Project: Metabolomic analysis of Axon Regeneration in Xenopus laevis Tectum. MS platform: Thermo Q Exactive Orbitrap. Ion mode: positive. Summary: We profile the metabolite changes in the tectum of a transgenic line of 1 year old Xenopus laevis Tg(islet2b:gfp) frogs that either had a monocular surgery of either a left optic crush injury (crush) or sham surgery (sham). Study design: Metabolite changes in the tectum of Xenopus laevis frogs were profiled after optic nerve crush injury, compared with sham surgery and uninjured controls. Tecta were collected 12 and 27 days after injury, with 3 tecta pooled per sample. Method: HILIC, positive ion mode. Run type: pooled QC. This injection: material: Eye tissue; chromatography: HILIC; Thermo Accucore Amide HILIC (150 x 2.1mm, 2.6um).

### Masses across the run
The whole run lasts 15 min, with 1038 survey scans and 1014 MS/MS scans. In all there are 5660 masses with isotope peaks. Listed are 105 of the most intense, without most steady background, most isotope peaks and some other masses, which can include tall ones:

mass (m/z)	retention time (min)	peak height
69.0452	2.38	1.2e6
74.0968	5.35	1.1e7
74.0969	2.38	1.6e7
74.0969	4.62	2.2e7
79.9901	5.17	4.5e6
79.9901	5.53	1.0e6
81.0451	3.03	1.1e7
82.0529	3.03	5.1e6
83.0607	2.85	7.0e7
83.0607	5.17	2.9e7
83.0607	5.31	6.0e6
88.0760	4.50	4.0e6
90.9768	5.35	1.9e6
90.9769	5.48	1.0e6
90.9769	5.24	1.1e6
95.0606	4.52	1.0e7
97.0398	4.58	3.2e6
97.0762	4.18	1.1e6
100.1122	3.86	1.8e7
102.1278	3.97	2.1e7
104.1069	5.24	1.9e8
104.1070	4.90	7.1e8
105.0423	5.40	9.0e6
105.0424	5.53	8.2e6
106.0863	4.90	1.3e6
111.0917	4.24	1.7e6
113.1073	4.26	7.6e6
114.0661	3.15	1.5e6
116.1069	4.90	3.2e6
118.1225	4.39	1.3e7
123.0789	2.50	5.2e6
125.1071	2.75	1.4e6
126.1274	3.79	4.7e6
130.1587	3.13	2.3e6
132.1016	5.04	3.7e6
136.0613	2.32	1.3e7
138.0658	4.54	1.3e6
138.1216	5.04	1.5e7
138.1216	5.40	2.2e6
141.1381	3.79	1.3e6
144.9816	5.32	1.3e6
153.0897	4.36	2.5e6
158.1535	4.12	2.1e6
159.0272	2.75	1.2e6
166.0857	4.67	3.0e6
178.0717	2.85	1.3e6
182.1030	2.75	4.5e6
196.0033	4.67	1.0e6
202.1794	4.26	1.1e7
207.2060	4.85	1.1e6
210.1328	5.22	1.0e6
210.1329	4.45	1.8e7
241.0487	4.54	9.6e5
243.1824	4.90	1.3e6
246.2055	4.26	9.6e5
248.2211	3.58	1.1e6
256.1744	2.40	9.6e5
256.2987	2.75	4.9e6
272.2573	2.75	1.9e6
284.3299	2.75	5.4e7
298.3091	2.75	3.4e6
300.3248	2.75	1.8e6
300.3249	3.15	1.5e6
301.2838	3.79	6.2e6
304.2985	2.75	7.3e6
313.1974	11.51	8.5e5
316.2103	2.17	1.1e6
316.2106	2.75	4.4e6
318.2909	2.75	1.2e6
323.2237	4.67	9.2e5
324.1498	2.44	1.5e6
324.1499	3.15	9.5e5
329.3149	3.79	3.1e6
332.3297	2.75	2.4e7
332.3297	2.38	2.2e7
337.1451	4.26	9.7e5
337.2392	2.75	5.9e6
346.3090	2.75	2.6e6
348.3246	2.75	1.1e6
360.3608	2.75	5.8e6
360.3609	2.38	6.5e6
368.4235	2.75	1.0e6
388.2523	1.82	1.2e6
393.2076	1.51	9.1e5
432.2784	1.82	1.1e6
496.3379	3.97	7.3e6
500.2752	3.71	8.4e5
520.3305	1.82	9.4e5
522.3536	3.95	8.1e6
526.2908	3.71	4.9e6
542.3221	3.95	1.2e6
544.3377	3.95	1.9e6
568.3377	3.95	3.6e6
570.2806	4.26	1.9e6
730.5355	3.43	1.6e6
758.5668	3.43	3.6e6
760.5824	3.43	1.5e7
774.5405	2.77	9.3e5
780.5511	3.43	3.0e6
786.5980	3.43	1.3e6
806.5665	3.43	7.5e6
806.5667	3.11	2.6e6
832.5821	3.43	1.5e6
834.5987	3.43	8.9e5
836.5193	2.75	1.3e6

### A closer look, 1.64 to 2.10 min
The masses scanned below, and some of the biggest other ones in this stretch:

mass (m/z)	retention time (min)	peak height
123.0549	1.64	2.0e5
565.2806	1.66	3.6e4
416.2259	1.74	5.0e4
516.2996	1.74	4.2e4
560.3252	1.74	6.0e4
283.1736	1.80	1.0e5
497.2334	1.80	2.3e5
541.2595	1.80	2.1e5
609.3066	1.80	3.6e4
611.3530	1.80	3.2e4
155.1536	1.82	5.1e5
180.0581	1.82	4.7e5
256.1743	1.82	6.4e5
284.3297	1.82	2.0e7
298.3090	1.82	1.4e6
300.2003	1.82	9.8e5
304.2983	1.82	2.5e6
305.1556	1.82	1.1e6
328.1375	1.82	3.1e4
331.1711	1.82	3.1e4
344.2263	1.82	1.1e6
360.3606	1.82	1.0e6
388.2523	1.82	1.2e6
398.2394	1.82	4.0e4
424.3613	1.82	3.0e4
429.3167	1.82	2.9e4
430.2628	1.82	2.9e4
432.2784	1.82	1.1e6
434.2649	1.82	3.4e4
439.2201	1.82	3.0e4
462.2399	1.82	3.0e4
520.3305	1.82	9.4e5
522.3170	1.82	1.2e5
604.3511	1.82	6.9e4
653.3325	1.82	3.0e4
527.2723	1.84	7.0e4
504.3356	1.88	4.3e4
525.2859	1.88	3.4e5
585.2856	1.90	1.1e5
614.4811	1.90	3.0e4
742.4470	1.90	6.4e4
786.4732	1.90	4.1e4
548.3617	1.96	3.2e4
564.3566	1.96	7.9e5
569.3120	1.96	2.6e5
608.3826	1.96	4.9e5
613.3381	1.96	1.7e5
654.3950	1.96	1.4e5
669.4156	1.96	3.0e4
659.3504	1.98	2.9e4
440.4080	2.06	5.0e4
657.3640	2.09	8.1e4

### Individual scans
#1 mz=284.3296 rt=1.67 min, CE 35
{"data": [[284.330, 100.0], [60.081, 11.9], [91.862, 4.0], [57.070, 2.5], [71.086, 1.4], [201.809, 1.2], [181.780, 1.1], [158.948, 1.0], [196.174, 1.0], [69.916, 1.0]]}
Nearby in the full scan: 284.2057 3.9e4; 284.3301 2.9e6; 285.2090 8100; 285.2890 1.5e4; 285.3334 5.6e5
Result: The ion is C19H42N+. This scan alone may not settle the call. Estimated probability 0.97.
Annotated peaks:
57.070: C4H9+
60.081: C3H10N+
71.086: C5H11+
284.330: C19H42N+ (precursor)

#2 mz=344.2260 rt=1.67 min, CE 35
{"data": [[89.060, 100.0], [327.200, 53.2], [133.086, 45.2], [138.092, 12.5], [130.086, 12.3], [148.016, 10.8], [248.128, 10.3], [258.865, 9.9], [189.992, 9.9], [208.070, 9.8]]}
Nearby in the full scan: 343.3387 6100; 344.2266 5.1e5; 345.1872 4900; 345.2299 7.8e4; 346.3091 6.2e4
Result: Likely heptaethylene glycol, OCCOCCOCCOCCOCCOCCOCCO (C14H30O8, [M+NH4]+). This scan alone may not settle the call. Estimated probability 0.81.
Structure candidates for C14H30O8 [M+NH4]+, most likely first:
heptaethylene glycol, OCCOCCOCCOCCOCCOCCOCCO 81%
something else 19%
Annotated peaks:
89.060: C4H9O2+
133.086: C6H13O3+

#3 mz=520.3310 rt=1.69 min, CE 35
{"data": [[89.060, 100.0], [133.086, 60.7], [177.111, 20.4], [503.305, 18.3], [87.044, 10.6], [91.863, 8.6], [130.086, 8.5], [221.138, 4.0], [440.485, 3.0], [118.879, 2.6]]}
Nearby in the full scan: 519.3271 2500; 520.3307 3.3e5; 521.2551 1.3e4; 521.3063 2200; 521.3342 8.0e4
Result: The ion is C22H50NO12+. Estimated probability 0.98. Likely class: Organooxygen compounds.
Annotated peaks:
87.044: C4H7O2+
89.060: C4H9O2+
133.086: C6H13O3+
177.111: C8H17O4+
221.138: C10H21O5+
503.305: C22H47O12+ loss of NH3

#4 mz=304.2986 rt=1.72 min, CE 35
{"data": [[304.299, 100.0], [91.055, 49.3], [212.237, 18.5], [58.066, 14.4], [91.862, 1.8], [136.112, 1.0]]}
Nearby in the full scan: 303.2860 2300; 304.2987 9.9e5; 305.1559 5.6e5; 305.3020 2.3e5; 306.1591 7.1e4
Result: [M]+ of C21H38N: Benzododecinium, CCCCCCCCCCCC[N+](C)(C)Cc1ccccc1, or an isomer much like it. Estimated probability 0.97. Likely class: Benzene and substituted derivatives.
Annotated peaks:
58.066: C3H8N+
91.055: C7H7+
212.237: C14H30N+ loss of C7H8
304.299: C21H38N+ (precursor)

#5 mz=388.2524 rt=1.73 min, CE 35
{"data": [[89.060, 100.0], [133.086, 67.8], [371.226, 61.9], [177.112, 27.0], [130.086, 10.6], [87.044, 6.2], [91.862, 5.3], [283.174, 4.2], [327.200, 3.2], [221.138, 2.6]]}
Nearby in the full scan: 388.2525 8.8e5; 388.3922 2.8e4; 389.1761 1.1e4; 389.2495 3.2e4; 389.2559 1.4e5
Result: [M+NH4]+ of C16H34O9; best candidate, uncertain: Octaethylene glycol, OCCOCCOCCOCCOCCOCCOCCOCCO. Estimated probability 0.68.
Structure candidates for C16H34O9 [M+NH4]+, most likely first:
Octaethylene glycol, OCCOCCOCCOCCOCCOCCOCCOCCO 68%
something else 32%
Annotated peaks:
87.044: C4H7O2+
89.060: C4H9O2+
133.086: C6H13O3+
177.112: C8H17O4+
283.174: C12H27O7+ loss of C4H11NO2
371.226: C16H35O9+ loss of NH3

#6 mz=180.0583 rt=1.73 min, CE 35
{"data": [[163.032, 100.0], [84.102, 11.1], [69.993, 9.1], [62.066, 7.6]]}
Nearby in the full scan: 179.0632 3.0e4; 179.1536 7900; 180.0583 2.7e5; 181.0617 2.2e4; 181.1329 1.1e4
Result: Ion C8H10N3S+, likely [M+H]+ of C8H9N3S; structure open. Estimated probability 0.80.
Annotated peaks:
163.032: C8H7N2S+ loss of NH3

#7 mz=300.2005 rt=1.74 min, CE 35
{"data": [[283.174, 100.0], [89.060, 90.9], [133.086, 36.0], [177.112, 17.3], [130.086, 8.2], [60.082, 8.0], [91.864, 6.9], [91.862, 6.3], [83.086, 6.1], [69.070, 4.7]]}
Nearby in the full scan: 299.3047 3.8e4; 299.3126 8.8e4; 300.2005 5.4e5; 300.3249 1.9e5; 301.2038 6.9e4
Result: Hexaethylene glycol, OCCOCCOCCOCCOCCOCCO; C12H26O7, [M+NH4]+. No standard was run. Estimated probability 0.90.
Structure candidates for C12H26O7 [M+NH4]+, most likely first:
Hexaethylene glycol, OCCOCCOCCOCCOCCOCCO 90%
something else 10%
Annotated peaks:
69.070: C5H9+
83.086: C6H11+
89.060: C4H9O2+
133.086: C6H13O3+
283.174: C12H27O7+ loss of NH3

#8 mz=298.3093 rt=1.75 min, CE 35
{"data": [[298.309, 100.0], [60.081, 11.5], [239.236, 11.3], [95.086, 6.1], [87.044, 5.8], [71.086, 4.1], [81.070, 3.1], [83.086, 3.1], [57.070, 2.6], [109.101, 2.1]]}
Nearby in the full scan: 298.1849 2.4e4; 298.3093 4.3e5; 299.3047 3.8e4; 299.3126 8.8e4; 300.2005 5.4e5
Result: Ion C19H40NO+, likely [M]+ of C19H40NO; structure open. Estimated probability 0.74.
Structure candidates for C19H40NO [M]+, most likely first:
CCCCCCCCCCCCC(=O)CCC[N+](C)(C)C (in silico) 15%
trimethyl(5-oxohexadecyl)azanium, CCCCCCCCCCCC(=O)CCCC[N+](C)(C)C 5%
something else 80%
Annotated peaks:
57.070: C4H9+
60.081: C3H10N+
71.086: C5H11+
81.070: C6H9+
83.086: C6H11+
95.086: C7H11+
109.101: C8H13+
239.236: C16H31O+ loss of C3H9N
298.309: C19H40NO+ (precursor)

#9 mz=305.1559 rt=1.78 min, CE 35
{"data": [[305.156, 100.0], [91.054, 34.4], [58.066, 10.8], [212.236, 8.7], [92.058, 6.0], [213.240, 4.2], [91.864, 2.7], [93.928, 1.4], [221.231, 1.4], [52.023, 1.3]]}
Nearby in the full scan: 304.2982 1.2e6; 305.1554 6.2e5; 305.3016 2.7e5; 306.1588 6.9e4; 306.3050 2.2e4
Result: Likely Hexaethylene glycol, OCCOCCOCCOCCOCCOCCO (C12H26O7, [M+Na]+). Another ion of the same compound would help confirm this. Estimated probability 0.88.
Annotated peaks:
91.054: C7H7+
305.156: C12H26NaO7+ (precursor)

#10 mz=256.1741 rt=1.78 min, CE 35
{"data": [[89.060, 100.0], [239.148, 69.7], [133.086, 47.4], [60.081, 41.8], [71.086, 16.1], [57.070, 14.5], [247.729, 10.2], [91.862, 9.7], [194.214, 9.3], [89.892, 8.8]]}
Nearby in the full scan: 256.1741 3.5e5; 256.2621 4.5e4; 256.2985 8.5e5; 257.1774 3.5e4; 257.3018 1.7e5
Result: The ion is C10H26NO6+. Estimated probability 0.99.
Annotated peaks:
57.070: C4H9+
71.086: C5H11+
89.060: C4H9O2+
133.086: C6H13O3+
239.148: C10H23O6+ loss of NH3

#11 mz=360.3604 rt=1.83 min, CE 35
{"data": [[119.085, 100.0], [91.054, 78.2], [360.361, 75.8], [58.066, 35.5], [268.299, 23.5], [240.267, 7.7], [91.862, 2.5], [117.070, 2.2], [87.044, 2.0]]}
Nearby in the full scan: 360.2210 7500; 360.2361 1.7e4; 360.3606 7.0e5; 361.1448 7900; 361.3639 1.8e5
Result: Ion C25H46N+, likely [M]+ of C25H46N; structure open. Estimated probability 0.97.
Structure candidates for C25H46N [M]+, most likely first:
(4-ethylphenyl)methyl-dimethyl-tetradecylazanium, CCCCCCCCCCCCCC[N+](C)(C)Cc1ccc(CC)cc1 49%
Cetalkonium, CCCCCCCCCCCCCCCC[N+](C)(C)Cc1ccccc1 13%
something else 38%
Annotated peaks:
58.066: C3H8N+
91.054: C7H7+
119.085: C9H11+
268.299: C18H38N+ loss of C7H8
360.361: C25H46N+ (precursor)

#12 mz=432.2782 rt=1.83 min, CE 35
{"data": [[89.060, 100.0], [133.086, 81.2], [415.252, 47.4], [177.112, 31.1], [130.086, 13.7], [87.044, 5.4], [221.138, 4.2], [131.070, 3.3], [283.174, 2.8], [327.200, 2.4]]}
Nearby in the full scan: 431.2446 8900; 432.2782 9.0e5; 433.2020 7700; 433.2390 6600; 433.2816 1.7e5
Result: Likely Nonaethylene glycol, OCCOCCOCCOCCOCCOCCOCCOCCOCCO (C18H38O10, [M+NH4]+). Estimated probability 0.76.
Structure candidates for C18H38O10 [M+NH4]+, most likely first:
Nonaethylene glycol, OCCOCCOCCOCCOCCOCCOCCOCCOCCO 76%
something else 24%
Annotated peaks:
87.044: C4H7O2+
89.060: C4H9O2+
133.086: C6H13O3+
177.112: C8H17O4+
221.138: C10H21O5+

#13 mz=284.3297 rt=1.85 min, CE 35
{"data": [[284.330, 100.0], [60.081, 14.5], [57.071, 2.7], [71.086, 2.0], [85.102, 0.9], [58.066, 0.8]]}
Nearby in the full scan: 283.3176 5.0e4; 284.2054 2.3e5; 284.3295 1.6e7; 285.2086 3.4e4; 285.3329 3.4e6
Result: Ion C19H42N+, likely [M]+ of C19H42N; structure open. Estimated probability 1.00.
Structure candidates for C19H42N [M]+, most likely first:
cetrimonium, CCCCCCCCCCCCCCCC[N+](C)(C)C 14%
something else 86%
Annotated peaks:
57.071: C4H9+
58.066: C3H8N+
60.081: C3H10N+
71.086: C5H11+
85.102: C6H13+ loss of C13H29N
284.330: C19H42N+ (precursor)

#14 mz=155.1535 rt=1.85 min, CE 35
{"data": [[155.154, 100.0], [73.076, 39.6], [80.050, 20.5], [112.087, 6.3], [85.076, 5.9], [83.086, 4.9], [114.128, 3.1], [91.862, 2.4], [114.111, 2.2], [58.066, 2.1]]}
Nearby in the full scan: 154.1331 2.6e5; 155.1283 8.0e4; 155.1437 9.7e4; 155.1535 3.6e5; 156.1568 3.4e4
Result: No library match. No confident formula. Fragments with one fitting formula: 114.128 C7H16N+, 85.076 C4H9N2+, 83.086 C6H11+.

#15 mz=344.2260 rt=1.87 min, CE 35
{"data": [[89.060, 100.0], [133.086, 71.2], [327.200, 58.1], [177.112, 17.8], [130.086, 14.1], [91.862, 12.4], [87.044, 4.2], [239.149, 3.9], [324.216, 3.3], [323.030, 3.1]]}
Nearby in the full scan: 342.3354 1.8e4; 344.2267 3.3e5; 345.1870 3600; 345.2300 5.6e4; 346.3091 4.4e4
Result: heptaethylene glycol, OCCOCCOCCOCCOCCOCCOCCO; C14H30O8, [M+NH4]+. No standard was run. Estimated probability 0.93.
Structure candidates for C14H30O8 [M+NH4]+, most likely first:
heptaethylene glycol, OCCOCCOCCOCCOCCOCCOCCO 93%
something else 7%
Annotated peaks:
87.044: C4H7O2+
89.060: C4H9O2+
133.086: C6H13O3+
177.112: C8H17O4+
327.200: C14H31O8+ loss of NH3

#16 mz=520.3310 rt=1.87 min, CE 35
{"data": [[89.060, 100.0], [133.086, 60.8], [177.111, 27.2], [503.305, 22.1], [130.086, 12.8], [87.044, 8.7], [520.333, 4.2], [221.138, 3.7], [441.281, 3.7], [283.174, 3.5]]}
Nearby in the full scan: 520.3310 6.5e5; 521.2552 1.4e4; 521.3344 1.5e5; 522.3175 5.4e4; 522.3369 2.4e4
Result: The ion is C22H50NO12+. Estimated probability 0.98.
Annotated peaks:
87.044: C4H7O2+
89.060: C4H9O2+
133.086: C6H13O3+
177.111: C8H17O4+
503.305: C22H47O12+ loss of NH3
520.333: C22H50NO12+ (precursor)

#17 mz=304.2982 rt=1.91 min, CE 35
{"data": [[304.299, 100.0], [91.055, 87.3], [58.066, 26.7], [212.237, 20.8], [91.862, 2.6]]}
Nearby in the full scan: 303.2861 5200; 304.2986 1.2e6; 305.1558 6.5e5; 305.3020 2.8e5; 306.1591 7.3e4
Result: [M]+ of C21H38N: Benzododecinium, CCCCCCCCCCCC[N+](C)(C)Cc1ccccc1, or an isomer much like it. Estimated probability 0.97.
Annotated peaks:
58.066: C3H8N+
91.055: C7H7+
212.237: C14H30N+ loss of C7H8
304.299: C21H38N+ (precursor)

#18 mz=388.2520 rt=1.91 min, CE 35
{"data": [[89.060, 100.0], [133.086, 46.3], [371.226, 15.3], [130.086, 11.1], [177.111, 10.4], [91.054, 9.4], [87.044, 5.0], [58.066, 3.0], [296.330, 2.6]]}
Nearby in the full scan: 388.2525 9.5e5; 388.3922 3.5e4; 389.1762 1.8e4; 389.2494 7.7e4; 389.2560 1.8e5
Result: [M+NH4]+ of C16H34O9: Octaethylene glycol, OCCOCCOCCOCCOCCOCCOCCOCCO, or an isomer much like it. Estimated probability 0.91.
Structure candidates for C16H34O9 [M+NH4]+, most likely first:
Octaethylene glycol, OCCOCCOCCOCCOCCOCCOCCOCCO 45%
something else 55%
Annotated peaks:
87.044: C4H7O2+
89.060: C4H9O2+
91.054: C7H7+
133.086: C6H13O3+
177.111: C8H17O4+
371.226: C16H35O9+ loss of NH3

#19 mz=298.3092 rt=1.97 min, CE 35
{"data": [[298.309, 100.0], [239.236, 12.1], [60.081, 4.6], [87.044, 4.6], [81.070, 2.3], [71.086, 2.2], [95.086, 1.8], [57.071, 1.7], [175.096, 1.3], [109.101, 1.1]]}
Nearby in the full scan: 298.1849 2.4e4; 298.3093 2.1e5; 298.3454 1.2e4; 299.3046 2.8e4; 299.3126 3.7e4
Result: Ion C19H40NO+, likely [M]+ of C19H40NO; structure open. Estimated probability 0.73.
Structure candidates for C19H40NO [M]+, most likely first:
CCCCCCCCCCCCC(=O)CCC[N+](C)(C)C (in silico) 15%
trimethyl(5-oxohexadecyl)azanium, CCCCCCCCCCCC(=O)CCCC[N+](C)(C)C 5%
something else 80%
Annotated peaks:
57.071: C4H9+
60.081: C3H10N+
71.086: C5H11+
81.070: C6H9+
95.086: C7H11+
109.101: C8H13+
239.236: C16H31O+ loss of C3H9N
298.309: C19H40NO+ (precursor)

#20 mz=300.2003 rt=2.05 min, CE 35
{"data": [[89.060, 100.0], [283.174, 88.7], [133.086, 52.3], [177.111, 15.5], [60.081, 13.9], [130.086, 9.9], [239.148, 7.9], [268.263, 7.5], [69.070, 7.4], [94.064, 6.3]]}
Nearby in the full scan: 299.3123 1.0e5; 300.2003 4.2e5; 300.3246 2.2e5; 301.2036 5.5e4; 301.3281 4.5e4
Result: Hexaethylene glycol, OCCOCCOCCOCCOCCOCCO; C12H26O7, [M+NH4]+. No standard was run. Estimated probability 0.90.
Structure candidates for C12H26O7 [M+NH4]+, most likely first:
Hexaethylene glycol, OCCOCCOCCOCCOCCOCCO 90%
something else 10%
Annotated peaks:
69.070: C5H9+
89.060: C4H9O2+
133.086: C6H13O3+
239.148: C10H23O6+ loss of C2H7NO

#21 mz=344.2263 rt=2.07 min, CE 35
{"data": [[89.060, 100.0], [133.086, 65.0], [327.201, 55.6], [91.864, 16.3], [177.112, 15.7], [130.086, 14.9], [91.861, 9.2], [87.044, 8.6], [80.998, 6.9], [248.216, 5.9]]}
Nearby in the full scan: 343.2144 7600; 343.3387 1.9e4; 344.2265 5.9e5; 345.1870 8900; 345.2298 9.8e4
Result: heptaethylene glycol, OCCOCCOCCOCCOCCOCCOCCO; C14H30O8, [M+NH4]+. No standard was run. Estimated probability 0.92.
Structure candidates for C14H30O8 [M+NH4]+, most likely first:
heptaethylene glycol, OCCOCCOCCOCCOCCOCCOCCO 92%
something else 8%
Annotated peaks:
80.998: C4HO2+
87.044: C4H7O2+
89.060: C4H9O2+
133.086: C6H13O3+
177.112: C8H17O4+
327.201: C14H31O8+ loss of NH3

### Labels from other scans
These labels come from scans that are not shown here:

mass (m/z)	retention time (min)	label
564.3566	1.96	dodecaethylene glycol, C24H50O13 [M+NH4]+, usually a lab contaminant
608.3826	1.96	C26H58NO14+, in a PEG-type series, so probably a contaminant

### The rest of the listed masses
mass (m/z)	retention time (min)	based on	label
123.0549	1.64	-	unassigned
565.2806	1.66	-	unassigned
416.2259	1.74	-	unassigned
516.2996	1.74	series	probably an ethoxylated polymer, in a series with steps of C2H4O
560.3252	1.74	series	probably an ethoxylated polymer, in a series with steps of C2H4O
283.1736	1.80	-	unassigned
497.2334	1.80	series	probably an ethoxylated polymer, in a series with steps of C2H4O
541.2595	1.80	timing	probably [M+K]+ of the molecule that gives 520.3305 (C22H46O12), in a PEG-type series, so probably a contaminant
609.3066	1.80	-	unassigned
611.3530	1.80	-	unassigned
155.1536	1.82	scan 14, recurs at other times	unassigned (perhaps background, or a peak's tail)
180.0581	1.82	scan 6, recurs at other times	probably C8H9N3S [M+H]+ (perhaps background, or a peak's tail)
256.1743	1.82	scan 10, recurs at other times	C10H26NO6+ (perhaps background, or a peak's tail)
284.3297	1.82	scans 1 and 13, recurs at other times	probably C19H42N [M]+ (perhaps background, or a peak's tail)
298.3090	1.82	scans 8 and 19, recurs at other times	probably C19H40NO [M]+ (perhaps background, or a peak's tail)
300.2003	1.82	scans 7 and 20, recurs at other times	Hexaethylene glycol, C12H26O7 [M+NH4]+, usually a lab contaminant (perhaps background, or a peak's tail)
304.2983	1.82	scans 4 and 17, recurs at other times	Benzododecinium or an isomer, C21H38N [M]+, usually a lab contaminant (perhaps background, or a peak's tail)
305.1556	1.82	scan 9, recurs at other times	likely Hexaethylene glycol, C12H26O7 [M+Na]+, usually a lab contaminant (perhaps background, or a peak's tail)
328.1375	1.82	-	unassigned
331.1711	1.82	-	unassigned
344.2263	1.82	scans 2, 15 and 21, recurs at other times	likely heptaethylene glycol, C14H30O8 [M+NH4]+, usually a lab contaminant (perhaps background, or a peak's tail)
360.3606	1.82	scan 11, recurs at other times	probably C25H46N [M]+ (perhaps background, or a peak's tail)
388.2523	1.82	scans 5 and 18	Octaethylene glycol or an isomer, C16H34O9 [M+NH4]+, usually a lab contaminant
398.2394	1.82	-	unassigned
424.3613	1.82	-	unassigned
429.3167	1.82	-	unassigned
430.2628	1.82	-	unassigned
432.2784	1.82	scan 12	likely Nonaethylene glycol, C18H38O10 [M+NH4]+, usually a lab contaminant
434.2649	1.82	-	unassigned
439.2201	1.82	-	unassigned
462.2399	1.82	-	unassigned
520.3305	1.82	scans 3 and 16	C22H50NO12+, which with 525.2859 and 541.2595 fits [M+NH4]+ of C22H46O12, in a PEG-type series, so probably a contaminant
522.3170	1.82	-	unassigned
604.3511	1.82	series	probably an ethoxylated polymer, in a series with steps of C2H4O
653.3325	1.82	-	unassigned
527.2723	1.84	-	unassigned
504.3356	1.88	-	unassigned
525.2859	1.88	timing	probably [M+Na]+ of the molecule that gives 520.3305 (C22H46O12), in a PEG-type series, so probably a contaminant
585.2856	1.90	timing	probably [M+K]+ of the molecule that gives 564.3566 (dodecaethylene glycol), usually a lab contaminant
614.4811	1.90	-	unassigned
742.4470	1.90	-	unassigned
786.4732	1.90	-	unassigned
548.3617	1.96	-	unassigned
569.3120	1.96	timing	probably [M+Na]+ of the molecule that gives 564.3566 (dodecaethylene glycol), usually a lab contaminant
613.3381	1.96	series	probably an ethoxylated polymer, in a series with steps of C2H4O
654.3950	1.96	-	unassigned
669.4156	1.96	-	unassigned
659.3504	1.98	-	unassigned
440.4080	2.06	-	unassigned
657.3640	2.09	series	probably an ethoxylated polymer, in a series with steps of C2H4O

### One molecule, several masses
- At 1.82 min, 3 masses probably come from one molecule, C22H46O12, in a PEG-type series, so probably a contaminant: 520.3305 [M+NH4]+, 525.2859 [M+Na]+ and 541.2595 [M+K]+.
- At 1.96 min, 3 masses probably come from one molecule, dodecaethylene glycol (C24H50O13), usually a lab contaminant: 564.3566 [M+NH4]+, 569.3120 [M+Na]+ and 585.2856 [M+K]+.